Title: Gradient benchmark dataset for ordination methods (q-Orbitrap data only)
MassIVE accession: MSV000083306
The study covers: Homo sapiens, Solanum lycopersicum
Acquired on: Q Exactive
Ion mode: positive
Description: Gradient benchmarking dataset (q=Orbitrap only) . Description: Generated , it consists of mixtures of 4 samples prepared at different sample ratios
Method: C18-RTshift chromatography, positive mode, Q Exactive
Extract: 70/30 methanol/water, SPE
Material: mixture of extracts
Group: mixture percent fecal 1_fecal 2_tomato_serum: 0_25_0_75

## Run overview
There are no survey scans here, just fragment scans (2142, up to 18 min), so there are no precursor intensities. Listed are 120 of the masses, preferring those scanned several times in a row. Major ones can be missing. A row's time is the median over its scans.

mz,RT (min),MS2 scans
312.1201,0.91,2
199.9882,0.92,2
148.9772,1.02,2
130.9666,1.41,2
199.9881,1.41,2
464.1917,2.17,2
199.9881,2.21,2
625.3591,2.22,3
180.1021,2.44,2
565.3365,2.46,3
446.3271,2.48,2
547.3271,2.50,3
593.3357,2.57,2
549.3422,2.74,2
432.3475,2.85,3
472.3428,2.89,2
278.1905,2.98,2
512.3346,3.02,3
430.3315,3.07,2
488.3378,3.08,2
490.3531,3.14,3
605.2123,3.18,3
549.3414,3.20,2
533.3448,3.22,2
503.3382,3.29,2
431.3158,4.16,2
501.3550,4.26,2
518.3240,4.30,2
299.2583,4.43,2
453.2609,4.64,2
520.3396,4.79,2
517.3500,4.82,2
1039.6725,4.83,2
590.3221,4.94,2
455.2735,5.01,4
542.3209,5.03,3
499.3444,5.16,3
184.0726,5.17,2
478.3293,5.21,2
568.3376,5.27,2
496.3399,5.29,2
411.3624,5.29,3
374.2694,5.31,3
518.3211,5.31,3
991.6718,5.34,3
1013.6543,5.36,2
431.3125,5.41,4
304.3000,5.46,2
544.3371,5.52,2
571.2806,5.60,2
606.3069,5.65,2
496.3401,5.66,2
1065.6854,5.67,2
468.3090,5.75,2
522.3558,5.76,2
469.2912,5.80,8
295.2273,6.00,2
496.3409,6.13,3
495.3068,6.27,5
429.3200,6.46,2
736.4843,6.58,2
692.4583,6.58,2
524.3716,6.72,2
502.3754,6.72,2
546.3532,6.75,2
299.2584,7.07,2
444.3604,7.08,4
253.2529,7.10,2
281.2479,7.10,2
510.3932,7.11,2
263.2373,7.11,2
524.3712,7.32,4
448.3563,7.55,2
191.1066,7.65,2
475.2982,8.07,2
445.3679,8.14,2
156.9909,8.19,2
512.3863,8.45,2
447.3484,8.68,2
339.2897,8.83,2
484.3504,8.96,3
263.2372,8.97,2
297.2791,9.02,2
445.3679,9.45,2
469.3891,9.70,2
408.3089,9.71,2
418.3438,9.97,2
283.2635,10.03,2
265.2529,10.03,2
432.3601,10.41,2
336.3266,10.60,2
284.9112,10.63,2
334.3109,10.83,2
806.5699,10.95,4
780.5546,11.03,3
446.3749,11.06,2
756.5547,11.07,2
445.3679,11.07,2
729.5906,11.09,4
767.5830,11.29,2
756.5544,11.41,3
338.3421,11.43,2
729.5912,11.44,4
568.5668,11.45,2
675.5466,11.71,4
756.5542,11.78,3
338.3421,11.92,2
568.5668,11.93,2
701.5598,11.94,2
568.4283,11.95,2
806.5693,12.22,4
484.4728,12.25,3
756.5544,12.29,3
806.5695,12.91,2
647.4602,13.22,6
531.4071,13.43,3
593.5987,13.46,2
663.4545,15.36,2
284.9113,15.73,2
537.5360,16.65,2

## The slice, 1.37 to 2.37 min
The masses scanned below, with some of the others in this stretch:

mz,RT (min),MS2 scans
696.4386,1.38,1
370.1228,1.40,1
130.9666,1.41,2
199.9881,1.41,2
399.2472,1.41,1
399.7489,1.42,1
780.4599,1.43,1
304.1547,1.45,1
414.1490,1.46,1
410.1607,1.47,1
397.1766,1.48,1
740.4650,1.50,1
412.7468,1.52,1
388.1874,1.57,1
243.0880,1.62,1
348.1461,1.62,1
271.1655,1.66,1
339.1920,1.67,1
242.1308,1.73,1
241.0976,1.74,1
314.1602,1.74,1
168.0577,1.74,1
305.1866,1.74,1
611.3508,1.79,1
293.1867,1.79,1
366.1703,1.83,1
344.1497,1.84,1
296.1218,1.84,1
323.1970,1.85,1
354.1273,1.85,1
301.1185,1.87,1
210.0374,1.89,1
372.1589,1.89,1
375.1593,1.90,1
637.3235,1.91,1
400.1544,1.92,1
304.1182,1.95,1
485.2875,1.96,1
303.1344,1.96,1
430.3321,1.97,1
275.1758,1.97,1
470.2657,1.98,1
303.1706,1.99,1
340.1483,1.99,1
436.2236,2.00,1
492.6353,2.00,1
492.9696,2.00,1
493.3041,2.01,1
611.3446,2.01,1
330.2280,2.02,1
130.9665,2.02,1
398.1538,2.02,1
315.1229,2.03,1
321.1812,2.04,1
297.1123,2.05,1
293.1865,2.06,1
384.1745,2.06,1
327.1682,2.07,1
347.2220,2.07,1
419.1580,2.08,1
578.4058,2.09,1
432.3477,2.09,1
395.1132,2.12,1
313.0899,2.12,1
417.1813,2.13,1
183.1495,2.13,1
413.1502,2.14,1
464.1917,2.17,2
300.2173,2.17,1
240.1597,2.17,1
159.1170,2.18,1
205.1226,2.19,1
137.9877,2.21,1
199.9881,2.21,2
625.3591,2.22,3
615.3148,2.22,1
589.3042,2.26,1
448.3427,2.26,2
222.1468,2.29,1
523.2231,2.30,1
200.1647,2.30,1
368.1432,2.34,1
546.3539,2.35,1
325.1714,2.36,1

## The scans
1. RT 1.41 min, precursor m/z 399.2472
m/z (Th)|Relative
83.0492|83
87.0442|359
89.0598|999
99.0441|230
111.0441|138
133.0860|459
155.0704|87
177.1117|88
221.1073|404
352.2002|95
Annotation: By mass alone: 133.0860 C6H13O3+, 111.0441 C6H7O2+, 99.0441 C5H7O2+, 89.0598 C4H9O2+, 87.0442 C4H7O2+. Often a marker: 133.0860 (polyethylene glycol unit), 89.0598 (polyethylene glycol unit); isomers are possible.

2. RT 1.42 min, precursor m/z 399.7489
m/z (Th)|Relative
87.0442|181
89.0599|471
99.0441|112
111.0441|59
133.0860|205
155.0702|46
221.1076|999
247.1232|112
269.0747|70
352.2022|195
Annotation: By mass alone: 133.0860 C6H13O3+, 111.0441 C6H7O2+, 99.0441 C5H7O2+, 89.0599 C4H9O2+, 87.0442 C4H7O2+. Often a marker: 133.0860 (polyethylene glycol unit), 89.0599 (polyethylene glycol unit); isomers are possible.

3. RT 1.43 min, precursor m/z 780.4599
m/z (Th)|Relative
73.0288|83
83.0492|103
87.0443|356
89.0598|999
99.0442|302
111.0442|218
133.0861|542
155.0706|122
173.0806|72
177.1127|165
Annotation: By mass alone: 133.0861 C6H13O3+, 111.0442 C6H7O2+, 99.0442 C5H7O2+, 89.0598 C4H9O2+, 87.0443 C4H7O2+. Often a marker: 133.0861 (polyethylene glycol unit), 89.0598 (polyethylene glycol unit); isomers are possible.

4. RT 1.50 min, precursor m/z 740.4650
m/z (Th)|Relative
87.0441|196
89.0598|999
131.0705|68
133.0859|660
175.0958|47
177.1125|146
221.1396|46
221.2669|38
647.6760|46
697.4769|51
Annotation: [M+NH4]+ of C32H66O17; best candidate, uncertain: HO-PEG16-OH, OCCOCCOCCOCCOCCOCCOCCOCCOCCOCCOCCOCCOCCOCCOCCOCCO. (p = 0.64). Likely class: Organooxygen compounds.
Possible structures for C32H66O17 [M+NH4]+ (probability):
HO-PEG16-OH, OCCOCCOCCOCCOCCOCCOCCOCCOCCOCCOCCOCCOCCOCCOCCOCCO: 64%
none of these: 36%

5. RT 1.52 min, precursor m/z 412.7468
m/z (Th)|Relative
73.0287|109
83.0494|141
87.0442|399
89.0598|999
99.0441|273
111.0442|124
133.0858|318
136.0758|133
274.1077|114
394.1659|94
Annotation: By mass alone: 133.0858 C6H13O3+, 99.0441 C5H7O2+, 89.0598 C4H9O2+, 87.0442 C4H7O2+, 83.0494 C5H7O+. Often a marker: 133.0858 (polyethylene glycol unit), 89.0598 (polyethylene glycol unit); isomers are possible.

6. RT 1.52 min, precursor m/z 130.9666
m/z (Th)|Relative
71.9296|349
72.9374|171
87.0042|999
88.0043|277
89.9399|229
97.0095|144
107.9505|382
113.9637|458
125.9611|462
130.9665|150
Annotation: Reads as iron adduct ion (FeC2H5NO2+). (p = 0.97)

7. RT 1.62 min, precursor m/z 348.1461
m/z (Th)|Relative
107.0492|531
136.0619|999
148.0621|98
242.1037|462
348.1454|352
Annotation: Likely formula C19H17N5O2 ([M+H]+, ion C19H18N5O2+). (p = 0.75)

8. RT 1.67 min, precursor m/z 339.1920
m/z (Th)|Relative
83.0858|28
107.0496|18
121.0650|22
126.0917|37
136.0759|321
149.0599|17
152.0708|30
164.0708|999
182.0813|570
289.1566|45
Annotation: Ion formula probably C17H27N2O5+. Another ion of the same compound would help confirm this. (p = 0.58)

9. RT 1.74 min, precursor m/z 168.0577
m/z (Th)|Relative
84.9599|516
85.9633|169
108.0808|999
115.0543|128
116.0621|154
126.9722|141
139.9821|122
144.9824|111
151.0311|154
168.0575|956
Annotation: Losses from the precursor: NH3 to 151.0311. The ion is C9H11ClN+. May be an in-source fragment.

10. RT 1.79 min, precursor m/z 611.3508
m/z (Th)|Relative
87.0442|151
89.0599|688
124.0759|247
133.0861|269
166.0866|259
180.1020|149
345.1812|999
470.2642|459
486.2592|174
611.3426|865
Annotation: By mass alone: 166.0866 C9H12NO2+, 133.0861 C6H13O3+, 124.0759 C7H10NO+, 89.0599 C4H9O2+, 87.0442 C4H7O2+. Often a marker: 133.0861 (polyethylene glycol unit), 89.0599 (polyethylene glycol unit); isomers are possible.

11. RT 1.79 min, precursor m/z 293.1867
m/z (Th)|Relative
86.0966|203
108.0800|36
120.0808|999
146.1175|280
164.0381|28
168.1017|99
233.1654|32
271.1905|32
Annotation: [M+H]+ of C16H24N2O3; a weak lead is COC(=O)C(CC(C)C)NC(=O)C(N)Cc1ccccc1 or something close to it. (p = 0.52). Likely class: Carboxylic acids and derivatives.
Possible structures for C16H24N2O3 [M+H]+ (probability):
COC(=O)C(CC(C)C)NC(=O)C(N)Cc1ccccc1: 28%
COC(=O)C(Cc1ccccc1)NC(=O)C(N)CC(C)C: 7%
CCC(C)C(NC(=O)C(N)Cc1ccccc1)C(=O)OC (in silico): 3%
none of these: 62%

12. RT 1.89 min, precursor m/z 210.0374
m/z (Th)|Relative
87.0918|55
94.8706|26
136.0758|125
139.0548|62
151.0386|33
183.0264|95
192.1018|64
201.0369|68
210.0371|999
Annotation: Losses from the precursor: HCN to 183.0264.

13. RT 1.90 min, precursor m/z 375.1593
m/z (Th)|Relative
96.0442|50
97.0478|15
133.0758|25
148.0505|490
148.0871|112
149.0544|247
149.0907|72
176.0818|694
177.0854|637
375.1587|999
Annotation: By mass alone: 148.0871 C8H10N3+, 96.0442 C5H6NO+.

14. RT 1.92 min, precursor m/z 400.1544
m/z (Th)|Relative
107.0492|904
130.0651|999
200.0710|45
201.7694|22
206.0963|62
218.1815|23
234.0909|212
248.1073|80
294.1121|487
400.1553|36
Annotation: Ion formula probably C25H22NO4+. Another ion of the same compound would help confirm this. (p = 0.82)

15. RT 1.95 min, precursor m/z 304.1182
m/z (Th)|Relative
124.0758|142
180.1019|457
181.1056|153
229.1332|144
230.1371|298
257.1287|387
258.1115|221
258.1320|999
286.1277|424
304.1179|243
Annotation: Losses from the precursor: CH2O2 to 258.1115. Ion formula probably C16H18NO5+. Another ion of the same compound would help confirm this. Much of the strong signal is not assigned to this ion.

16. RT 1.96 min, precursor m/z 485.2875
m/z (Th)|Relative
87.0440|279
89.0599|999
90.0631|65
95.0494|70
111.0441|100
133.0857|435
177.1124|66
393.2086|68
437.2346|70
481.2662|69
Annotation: By mass alone: 133.0857 C6H13O3+, 111.0441 C6H7O2+, 95.0494 C6H7O+, 89.0599 C4H9O2+, 87.0440 C4H7O2+. Often a marker: 133.0857 (polyethylene glycol unit), 89.0599 (polyethylene glycol unit); isomers are possible. Ranked ion formulas (unconfirmed): C24H41N2O8+, score 0.09.

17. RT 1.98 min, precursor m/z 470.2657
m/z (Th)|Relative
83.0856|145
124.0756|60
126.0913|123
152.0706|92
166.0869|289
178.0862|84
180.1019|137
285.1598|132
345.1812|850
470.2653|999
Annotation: Ion formula probably C26H36N3O5+. May be an in-source fragment. (p = 0.85)

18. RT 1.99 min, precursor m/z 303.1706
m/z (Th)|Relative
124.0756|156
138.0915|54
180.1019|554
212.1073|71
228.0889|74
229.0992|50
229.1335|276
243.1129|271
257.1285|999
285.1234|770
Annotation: Losses from the precursor: C2H6O to 257.1285. Ion formula probably C17H23N2O3+. (p = 0.75)

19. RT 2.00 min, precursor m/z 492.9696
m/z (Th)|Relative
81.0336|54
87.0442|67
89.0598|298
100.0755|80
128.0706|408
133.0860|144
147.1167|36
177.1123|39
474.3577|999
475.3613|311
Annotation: By mass alone: 133.0860 C6H13O3+, 128.0706 C6H10NO2+, 100.0755 C5H10NO+, 89.0598 C4H9O2+, 87.0442 C4H7O2+. Often a marker: 89.0598 (polyethylene glycol unit); isomers are possible.

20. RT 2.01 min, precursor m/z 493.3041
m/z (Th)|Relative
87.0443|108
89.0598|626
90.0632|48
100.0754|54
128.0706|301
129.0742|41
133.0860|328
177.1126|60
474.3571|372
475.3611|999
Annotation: By mass alone: 133.0860 C6H13O3+, 128.0706 C6H10NO2+, 100.0754 C5H10NO+, 89.0598 C4H9O2+, 87.0443 C4H7O2+. Often a marker: 133.0860 (polyethylene glycol unit), 89.0598 (polyethylene glycol unit); isomers are possible.

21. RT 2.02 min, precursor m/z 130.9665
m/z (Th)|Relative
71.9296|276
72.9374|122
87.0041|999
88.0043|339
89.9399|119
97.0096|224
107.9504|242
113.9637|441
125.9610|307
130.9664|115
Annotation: Reads as iron adduct ion (FeC2H5NO2+). (p = 0.97)

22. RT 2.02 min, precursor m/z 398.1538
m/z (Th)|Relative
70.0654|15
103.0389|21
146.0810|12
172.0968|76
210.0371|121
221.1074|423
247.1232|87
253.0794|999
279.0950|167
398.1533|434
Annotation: [M+H]+ of C21H23N3O3S, probably O=C(O)COCCN1CCN(C2=Nc3ccccc3Sc3ccccc32)CC1. (p = 0.75). Likely class: Benzothiazepines.
Possible structures for C21H23N3O3S [M+H]+ (probability):
O=C(O)COCCN1CCN(C2=Nc3ccccc3Sc3ccccc32)CC1: 75%
none of these: 25%

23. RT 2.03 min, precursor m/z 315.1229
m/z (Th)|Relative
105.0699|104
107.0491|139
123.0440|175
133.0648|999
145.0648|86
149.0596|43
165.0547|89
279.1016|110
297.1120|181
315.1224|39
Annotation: Losses from the precursor: H2O to 297.1120, 2 H2O to 279.1016. Likely formula C18H18O5 ([M+H]+, ion C18H19O5+). (p = 0.99). Likely class: Furanoid lignans.
Possible structures for C18H18O5 [M+H]+ (probability):
5-Hydroxyenterolactone, O=C1OCC(Cc2cccc(O)c2)C1Cc1cc(O)cc(O)c1: 26%
4'-Hydroxyenterolactone, O=C1OCC(Cc2ccc(O)c(O)c2)C1Cc1cccc(O)c1: 10%
4-Hydroxyenterolactone, O=C1OCC(Cc2cccc(O)c2)C1Cc1ccc(O)c(O)c1: 8%
6'-Hydroxyenterolactone, O=C1OCC(Cc2cc(O)ccc2O)C1Cc1cccc(O)c1: 4%
6-Hydroxyenterolactone, O=C1OCC(Cc2cccc(O)c2)C1Cc1cc(O)ccc1O: 4%
none of these: 48%

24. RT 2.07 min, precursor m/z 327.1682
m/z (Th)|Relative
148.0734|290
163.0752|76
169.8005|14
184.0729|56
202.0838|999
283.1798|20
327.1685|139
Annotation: Ion formula probably C17H24N2NaO3+. (p = 0.69)

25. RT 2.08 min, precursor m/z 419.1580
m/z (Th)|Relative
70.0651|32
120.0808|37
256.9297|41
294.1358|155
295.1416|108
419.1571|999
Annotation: Ion formula probably C22H24N2NaO5+. (p = 0.84)

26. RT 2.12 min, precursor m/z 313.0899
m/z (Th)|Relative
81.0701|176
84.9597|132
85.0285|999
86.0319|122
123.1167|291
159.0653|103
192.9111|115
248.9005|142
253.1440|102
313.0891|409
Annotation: Likely formula C12H18O8 ([M+Na]+, ion C12H18NaO8+). (p = 0.78)

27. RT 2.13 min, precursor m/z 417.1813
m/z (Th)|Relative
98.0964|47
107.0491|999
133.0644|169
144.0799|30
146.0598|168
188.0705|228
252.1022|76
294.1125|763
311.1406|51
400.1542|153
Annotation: Losses from the precursor: NH3 to 400.1542. Likely formula C25H24N2O4 ([M+H]+, ion C25H25N2O4+). (p = 0.72)

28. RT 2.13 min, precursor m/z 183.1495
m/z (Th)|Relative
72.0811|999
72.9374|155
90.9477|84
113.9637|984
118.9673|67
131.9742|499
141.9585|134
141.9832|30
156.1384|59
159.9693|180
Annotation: Ion formula probably C10H19N2O+. This spectrum alone may not be enough to confirm it. Much of the strong signal is not assigned to this ion.

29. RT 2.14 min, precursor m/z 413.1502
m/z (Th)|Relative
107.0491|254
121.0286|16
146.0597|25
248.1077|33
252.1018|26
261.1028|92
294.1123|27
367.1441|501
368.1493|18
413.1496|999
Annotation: Likely formula C25H20N2O4 ([M+H]+, ion C25H21N2O4+). (p = 0.81)

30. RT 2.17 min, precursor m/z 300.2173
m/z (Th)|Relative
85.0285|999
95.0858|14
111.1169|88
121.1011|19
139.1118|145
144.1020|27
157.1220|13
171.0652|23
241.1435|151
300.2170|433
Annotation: acylcarnitine; CAR 9:1; C16H29NO4; [M+H]+.

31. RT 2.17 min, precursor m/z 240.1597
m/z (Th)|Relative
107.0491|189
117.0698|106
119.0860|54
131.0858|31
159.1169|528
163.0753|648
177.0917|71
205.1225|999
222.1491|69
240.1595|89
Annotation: Formula C13H18O3, ion [M+NH4]+. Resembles 2-Hydroxyibuprofen (C(C)(C)(O)Cc1ccc(C(C)C(=O)O)cc1) but not peak for peak; possibly an isomer. Class: Phenylpropanoic acids.

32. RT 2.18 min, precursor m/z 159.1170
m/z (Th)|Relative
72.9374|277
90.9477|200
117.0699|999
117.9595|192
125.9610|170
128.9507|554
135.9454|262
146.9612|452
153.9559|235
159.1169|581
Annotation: Losses from the precursor: C3H6 to 117.0699. The ion is C12H15+. May be an in-source fragment. Much of the strong signal is not assigned to this ion.

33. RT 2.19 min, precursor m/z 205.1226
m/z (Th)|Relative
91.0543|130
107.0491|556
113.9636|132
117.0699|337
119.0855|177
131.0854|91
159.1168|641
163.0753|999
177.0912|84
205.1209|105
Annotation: The ion is C13H17O2+. (p = 1.00) Likely class: Phenylpropanoic acids.

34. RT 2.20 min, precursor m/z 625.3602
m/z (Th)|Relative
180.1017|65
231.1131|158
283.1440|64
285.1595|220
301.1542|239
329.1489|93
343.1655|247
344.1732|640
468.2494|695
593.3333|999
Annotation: Likely formula C34H48N4O7 ([M+H]+, ion C34H49N4O7+). (p = 0.95) Likely class: Tetrapyrroles and derivatives.

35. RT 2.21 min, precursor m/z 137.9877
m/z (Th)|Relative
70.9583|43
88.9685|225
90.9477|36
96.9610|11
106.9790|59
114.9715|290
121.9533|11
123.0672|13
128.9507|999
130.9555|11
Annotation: Reads as inorganic or metal-containing ion. (p = 0.80)

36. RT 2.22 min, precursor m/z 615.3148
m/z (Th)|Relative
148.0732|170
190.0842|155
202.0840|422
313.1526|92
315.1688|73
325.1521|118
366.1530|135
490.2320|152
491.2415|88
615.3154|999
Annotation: [M+Na]+ of C33H44N4O6; best candidate, uncertain: Urobilinogen, CCC1=C(C)C(Cc2[nH]c(Cc3[nH]c(CC4NC(=O)C(C)=C4CC)c(C)c3CCC(=O)O)c(CCC(=O)O)c2C)NC1=O. (p = 0.62). Likely class: Tetrapyrroles and derivatives.
Possible structures for C33H44N4O6 [M+Na]+ (probability):
Urobilinogen, CCC1=C(C)C(Cc2[nH]c(Cc3[nH]c(CC4NC(=O)C(C)=C4CC)c(C)c3CCC(=O)O)c(CCC(=O)O)c2C)NC1=O: 62%
CCC1=C(C)C(Cc2[nH]c(Cc3[nH]c(CC4NC(=O)C(CC)=C4C)c(C)c3CCC(=O)O)c(CCC(=O)O)c2C)NC1=O: 4%
none of these: 34%

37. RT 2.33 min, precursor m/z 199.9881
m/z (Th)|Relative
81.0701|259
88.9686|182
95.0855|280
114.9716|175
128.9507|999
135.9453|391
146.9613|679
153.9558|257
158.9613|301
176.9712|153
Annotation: Reads as inorganic or metal-containing ion. (p = 0.80)

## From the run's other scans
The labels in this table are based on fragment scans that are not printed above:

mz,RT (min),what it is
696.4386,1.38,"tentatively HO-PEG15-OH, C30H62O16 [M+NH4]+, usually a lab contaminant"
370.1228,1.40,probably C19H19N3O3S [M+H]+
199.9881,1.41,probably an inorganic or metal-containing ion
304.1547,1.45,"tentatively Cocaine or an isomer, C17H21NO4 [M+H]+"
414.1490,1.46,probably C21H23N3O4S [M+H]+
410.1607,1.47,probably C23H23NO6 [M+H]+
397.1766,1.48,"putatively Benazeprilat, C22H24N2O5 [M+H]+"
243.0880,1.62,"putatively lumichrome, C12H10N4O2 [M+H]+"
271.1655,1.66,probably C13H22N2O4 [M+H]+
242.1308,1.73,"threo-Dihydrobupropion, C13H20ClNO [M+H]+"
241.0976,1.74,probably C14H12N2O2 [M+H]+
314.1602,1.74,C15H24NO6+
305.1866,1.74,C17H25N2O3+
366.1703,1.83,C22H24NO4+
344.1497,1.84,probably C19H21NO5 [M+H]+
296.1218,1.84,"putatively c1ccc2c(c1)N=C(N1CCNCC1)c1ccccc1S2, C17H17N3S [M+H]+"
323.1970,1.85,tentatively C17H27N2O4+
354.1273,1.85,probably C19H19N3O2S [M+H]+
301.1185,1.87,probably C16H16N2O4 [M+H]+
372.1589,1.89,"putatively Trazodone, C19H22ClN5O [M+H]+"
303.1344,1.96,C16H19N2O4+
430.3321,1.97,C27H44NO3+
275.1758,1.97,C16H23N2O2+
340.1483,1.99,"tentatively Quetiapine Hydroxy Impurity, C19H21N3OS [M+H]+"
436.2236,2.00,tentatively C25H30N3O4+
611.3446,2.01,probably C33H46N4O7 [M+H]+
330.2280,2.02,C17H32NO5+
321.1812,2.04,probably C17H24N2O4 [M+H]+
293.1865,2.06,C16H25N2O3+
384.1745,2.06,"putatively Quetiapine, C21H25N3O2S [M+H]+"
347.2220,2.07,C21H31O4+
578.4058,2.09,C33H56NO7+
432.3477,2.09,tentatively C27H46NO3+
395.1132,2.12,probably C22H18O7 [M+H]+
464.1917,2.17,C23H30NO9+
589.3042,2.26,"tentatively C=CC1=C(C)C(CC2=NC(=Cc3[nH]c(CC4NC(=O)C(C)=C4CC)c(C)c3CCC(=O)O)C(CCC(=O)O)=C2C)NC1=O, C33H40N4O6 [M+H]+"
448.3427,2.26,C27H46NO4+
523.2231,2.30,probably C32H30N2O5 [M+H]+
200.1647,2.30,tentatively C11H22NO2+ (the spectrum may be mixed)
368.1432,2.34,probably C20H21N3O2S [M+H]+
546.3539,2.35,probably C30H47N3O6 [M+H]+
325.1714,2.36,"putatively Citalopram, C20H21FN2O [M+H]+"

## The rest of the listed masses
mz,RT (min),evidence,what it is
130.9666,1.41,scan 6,probably an iron adduct ion
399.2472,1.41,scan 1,unlabelled
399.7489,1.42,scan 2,unlabelled
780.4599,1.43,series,"probably a PEG-type polymer or detergent, in a series 44.026 Da apart in neutral mass"
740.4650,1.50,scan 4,"tentatively HO-PEG16-OH, C32H66O17 [M+NH4]+, usually a lab contaminant"
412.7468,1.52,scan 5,unlabelled
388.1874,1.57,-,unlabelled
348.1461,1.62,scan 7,probably C19H17N5O2 [M+H]+
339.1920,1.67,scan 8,tentatively C17H27N2O5+
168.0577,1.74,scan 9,probably C9H11ClN+
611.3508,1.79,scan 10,unlabelled
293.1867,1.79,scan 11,"tentatively COC(=O)C(CC(C)C)NC(=O)C(N)Cc1ccccc1 or an isomer, C16H24N2O3 [M+H]+"
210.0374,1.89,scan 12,unlabelled
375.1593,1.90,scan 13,unlabelled
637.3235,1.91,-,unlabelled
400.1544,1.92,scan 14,tentatively C25H22NO4+
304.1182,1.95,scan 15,tentatively C16H18NO5+ (the spectrum may be mixed)
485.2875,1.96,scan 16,unlabelled
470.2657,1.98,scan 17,tentatively C26H36N3O5+
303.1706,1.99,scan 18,tentatively C17H23N2O3+
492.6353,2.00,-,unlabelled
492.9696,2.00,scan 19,unlabelled
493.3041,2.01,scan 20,unlabelled
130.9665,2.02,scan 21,probably an iron adduct ion
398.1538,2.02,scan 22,"likely O=C(O)COCCN1CCN(C2=Nc3ccccc3Sc3ccccc32)CC1, C21H23N3O3S [M+H]+"
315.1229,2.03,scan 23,probably C18H18O5 [M+H]+
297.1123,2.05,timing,probably [M+H-H2O]+ of the molecule that gives 315.1229 (C18H18O5)
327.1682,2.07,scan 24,tentatively C17H24N2NaO3+
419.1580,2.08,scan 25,tentatively C22H24N2NaO5+
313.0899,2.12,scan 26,probably C12H18O8 [M+Na]+
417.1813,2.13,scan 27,probably C25H24N2O4 [M+H]+
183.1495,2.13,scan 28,tentatively C10H19N2O+ (the spectrum may be mixed)
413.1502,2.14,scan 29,probably C25H20N2O4 [M+H]+
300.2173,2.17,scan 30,"CAR 9:1, C16H29NO4 [M+H]+"
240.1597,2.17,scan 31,"tentatively 2-Hydroxyibuprofen or an isomer, C13H18O3 [M+NH4]+"
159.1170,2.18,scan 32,probably C12H15+ (the spectrum may be mixed)
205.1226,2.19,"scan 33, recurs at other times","C13H17O2+ (perhaps background, or a peak's tail)"
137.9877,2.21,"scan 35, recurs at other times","probably an inorganic or metal-containing ion (perhaps background, or a peak's tail)"
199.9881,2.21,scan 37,probably an inorganic or metal-containing ion
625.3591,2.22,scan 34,probably C34H48N4O7 [M+H]+
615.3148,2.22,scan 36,"tentatively Urobilinogen, C33H44N4O6 [M+Na]+"
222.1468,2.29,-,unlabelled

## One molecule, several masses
- At 2.03 min, 2 masses probably come from one molecule, C18H18O5: 315.1229 [M+H]+ and 297.1123 [M+H-H2O]+.